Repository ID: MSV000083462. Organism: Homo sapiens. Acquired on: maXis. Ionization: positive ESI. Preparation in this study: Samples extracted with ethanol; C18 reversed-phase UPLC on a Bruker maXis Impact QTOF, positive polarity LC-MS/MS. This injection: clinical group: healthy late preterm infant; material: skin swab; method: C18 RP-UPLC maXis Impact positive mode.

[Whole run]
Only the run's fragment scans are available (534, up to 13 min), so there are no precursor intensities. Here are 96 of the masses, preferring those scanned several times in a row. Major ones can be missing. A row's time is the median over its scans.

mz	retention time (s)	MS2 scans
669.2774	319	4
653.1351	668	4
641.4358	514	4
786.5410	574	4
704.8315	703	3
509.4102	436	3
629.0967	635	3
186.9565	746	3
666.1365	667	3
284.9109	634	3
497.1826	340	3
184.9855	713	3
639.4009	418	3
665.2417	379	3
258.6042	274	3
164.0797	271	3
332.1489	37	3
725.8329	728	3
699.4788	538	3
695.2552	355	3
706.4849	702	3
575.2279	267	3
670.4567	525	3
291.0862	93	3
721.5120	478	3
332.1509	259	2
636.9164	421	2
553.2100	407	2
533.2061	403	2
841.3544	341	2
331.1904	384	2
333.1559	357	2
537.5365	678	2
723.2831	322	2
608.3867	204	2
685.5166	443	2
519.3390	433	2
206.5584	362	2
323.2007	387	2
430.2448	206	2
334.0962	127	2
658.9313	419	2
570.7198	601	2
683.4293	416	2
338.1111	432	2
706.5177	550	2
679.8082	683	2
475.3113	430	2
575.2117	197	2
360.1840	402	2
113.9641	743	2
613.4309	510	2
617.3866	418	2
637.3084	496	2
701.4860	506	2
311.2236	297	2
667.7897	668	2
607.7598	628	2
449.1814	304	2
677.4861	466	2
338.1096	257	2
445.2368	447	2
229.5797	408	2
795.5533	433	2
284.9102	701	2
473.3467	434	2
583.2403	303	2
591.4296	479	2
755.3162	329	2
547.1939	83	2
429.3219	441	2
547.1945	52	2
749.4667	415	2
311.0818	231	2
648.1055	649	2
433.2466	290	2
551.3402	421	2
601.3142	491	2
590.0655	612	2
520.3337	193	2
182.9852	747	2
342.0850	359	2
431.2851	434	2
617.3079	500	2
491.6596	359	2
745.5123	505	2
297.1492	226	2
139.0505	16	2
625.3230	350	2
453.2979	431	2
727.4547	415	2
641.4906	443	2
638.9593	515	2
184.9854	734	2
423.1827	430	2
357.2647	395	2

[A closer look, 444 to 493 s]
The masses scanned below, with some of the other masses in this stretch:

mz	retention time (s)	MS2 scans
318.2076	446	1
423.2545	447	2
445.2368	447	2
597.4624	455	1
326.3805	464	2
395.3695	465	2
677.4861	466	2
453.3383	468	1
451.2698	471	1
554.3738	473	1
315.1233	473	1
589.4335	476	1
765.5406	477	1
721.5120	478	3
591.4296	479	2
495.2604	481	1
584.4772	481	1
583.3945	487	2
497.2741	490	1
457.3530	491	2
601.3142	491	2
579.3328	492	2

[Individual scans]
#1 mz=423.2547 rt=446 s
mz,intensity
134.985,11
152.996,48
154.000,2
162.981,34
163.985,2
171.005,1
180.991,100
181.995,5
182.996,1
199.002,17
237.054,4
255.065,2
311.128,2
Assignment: Tentatively dibutyl 2-dibutoxyphosphorylbutanedioate, CCCCOC(=O)CC(C(=O)OCCCC)P(=O)(OCCCC)OCCCC (C20H39O7P, [M+H]+). This scan alone may not settle the call.
Peak formulas, by exact mass: 237.054 C8H14O6P+ | 180.991 C4H6O6P+ | 162.981 C4H4O5P+ | 152.996 C3H6O5P+ | 134.985 C3H4O4P+
Chance of each structure for C20H39O7P [M+H]+: dibutyl 2-dibutoxyphosphorylbutanedioate, CCCCOC(=O)CC(C(=O)OCCCC)P(=O)(OCCCC)OCCCC, p=0.51 | none of these, p=0.49

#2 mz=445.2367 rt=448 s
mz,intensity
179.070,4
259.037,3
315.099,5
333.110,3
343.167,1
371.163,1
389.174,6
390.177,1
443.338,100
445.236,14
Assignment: Elutes with scan 1, and the two masses fit one molecule, C20H39O7P, as [M+H]+ there and [M+Na]+ here. The ion is then C20H39NaO7P+.

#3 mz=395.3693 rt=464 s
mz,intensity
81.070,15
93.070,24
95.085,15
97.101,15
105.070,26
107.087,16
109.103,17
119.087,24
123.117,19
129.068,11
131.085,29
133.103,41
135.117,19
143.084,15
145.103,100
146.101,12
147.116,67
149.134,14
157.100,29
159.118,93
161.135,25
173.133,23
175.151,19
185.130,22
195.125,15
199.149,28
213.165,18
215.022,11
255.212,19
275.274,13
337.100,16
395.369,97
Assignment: C29H47+; most likely C29H50O2 as [M+H-2H2O]+. No structure assigned.
Peak formulas, by exact mass: 395.369 C29H47+ precursor | 275.274 C20H35+ | 255.212 C19H27+ | 213.165 C16H21+ | 199.149 C15H19+ | 173.133 C13H17+ | 159.118 C12H15+ | 157.100 C12H13+ | 149.134 C11H17+ | 147.116 C11H15+ | 145.103 C11H13+ | 143.084 C11H11+ | 135.117 C10H15+ | 133.103 C10H13+ | 131.085 C10H11+ | 123.117 C9H15+ | 119.087 C9H11+ | 109.103 C8H13+ | 107.087 C8H11+ | 105.070 C8H9+ | 97.101 C7H13+ | 95.085 C7H11+ | 93.070 C7H9+ | 81.070 C6H9+

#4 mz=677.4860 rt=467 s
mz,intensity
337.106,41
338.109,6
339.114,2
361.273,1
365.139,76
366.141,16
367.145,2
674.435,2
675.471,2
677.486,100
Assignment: Best ion formula, uncertain: C34H70NaO11+. This ion alone may not settle the call.

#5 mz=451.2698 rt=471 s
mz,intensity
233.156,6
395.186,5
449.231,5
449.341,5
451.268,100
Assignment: Best ion formula, uncertain: C23H40NaO7+. This ion alone may not settle the call.

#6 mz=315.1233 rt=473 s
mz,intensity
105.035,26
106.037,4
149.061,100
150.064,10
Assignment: [M+H]+ of C18H18O5; probably Diethylene glycol dibenzoate, O=C(OCCOCCOC(=O)c1ccccc1)c1ccccc1 or a near isomer.
Peak formulas, by exact mass: 149.061 C9H9O2+ | 105.035 C7H5O+
Chance of each structure for C18H18O5 [M+H]+: Diethylene glycol dibenzoate, O=C(OCCOCCOC(=O)c1ccccc1)c1ccccc1, p=0.42 | none of these, p=0.58

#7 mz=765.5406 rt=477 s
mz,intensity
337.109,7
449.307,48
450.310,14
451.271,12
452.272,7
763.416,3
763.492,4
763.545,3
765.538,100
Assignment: Best ion formula, uncertain: C42H79NaO8P+. This ion alone may not settle the call.

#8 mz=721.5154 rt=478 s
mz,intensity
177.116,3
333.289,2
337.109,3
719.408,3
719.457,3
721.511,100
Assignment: Best ion formula, uncertain: C36H74NaO12+. This ion alone may not settle the call.

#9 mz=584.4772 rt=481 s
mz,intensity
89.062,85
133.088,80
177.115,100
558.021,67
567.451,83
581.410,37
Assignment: Best ion formula, uncertain: C30H66NO9+. This scan alone may not settle the call.
Peak formulas, by exact mass: 567.451 C30H63O9+ | 133.088 C6H13O3+ | 89.062 C4H9O2+

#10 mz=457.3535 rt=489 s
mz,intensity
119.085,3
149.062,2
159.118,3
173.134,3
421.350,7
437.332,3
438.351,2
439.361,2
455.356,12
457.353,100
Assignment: Best ion formula, uncertain: C30H47O3+. What was isolated is the M+2 isotope of that ion.

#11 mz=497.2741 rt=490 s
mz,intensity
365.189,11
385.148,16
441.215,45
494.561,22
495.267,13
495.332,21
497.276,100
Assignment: The ion is C28H43NaO4P+. This ion alone may not settle the call.

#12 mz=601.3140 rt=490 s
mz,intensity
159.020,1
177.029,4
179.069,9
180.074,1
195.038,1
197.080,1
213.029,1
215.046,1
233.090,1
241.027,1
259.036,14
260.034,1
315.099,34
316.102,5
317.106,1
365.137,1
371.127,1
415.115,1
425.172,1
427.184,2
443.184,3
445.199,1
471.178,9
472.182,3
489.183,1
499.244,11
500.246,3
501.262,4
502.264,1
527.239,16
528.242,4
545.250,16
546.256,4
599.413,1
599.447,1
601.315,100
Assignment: C28H51NaO10P+; most likely C28H51O10P as [M+Na]+. No structure assigned. This scan alone may not settle the call.
Peak formulas, by exact mass: 601.315 C28H51NaO10P+ precursor | 545.250 C24H43NaO10P+ | 527.239 C24H41NaO9P+ | 471.178 C20H33NaO9P+ | 443.184 C19H33NaO8P+ | 427.184 C19H33NaO7P+ | 371.127 C15H25NaO7P+ | 177.029 C4H11NaO4P+

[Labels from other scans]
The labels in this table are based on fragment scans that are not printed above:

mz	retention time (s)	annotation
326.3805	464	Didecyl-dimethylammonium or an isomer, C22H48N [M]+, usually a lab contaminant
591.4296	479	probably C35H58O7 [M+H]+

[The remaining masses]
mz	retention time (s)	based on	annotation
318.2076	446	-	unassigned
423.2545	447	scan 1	tentatively dibutyl 2-dibutoxyphosphorylbutanedioate, C20H39O7P [M+H]+, usually a lab contaminant
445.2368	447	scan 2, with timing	probably [M+Na]+ of the molecule that gives 423.2545 (tentatively dibutyl 2-dibutoxyphosphorylbutanedioate), usually a lab contaminant
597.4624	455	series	probably an ethoxylated polymer, one of a series with steps of C2H4O
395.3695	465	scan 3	probably C29H50O2 [M+H-2H2O]+
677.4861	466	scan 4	tentatively C34H70NaO11+
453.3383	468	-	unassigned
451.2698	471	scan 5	tentatively C23H40NaO7+
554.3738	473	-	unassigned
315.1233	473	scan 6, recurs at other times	likely Diethylene glycol dibenzoate or an isomer, C18H18O5 [M+H]+, usually a lab contaminant (perhaps background, or a peak's tail)
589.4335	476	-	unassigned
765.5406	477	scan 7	tentatively C42H79NaO8P+
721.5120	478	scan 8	tentatively C36H74NaO12+
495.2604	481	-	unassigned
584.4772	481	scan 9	tentatively C30H66NO9+
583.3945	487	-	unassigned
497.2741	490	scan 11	probably C28H43NaO4P+
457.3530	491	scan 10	perhaps an isotope peak of C30H47O3+
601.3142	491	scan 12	probably C28H51O10P [M+Na]+
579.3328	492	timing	probably [M+H]+ of the molecule that gives 601.3142 (C28H51O10P)

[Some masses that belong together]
- At 447 s, 2 masses probably come from one molecule, tentatively dibutyl 2-dibutoxyphosphorylbutanedioate (C20H39O7P), usually a lab contaminant: 423.2545 [M+H]+ and 445.2368 [M+Na]+.
- At 491 s, 2 masses probably come from one molecule, C28H51O10P: 601.3142 [M+Na]+ and 579.3328 [M+H]+.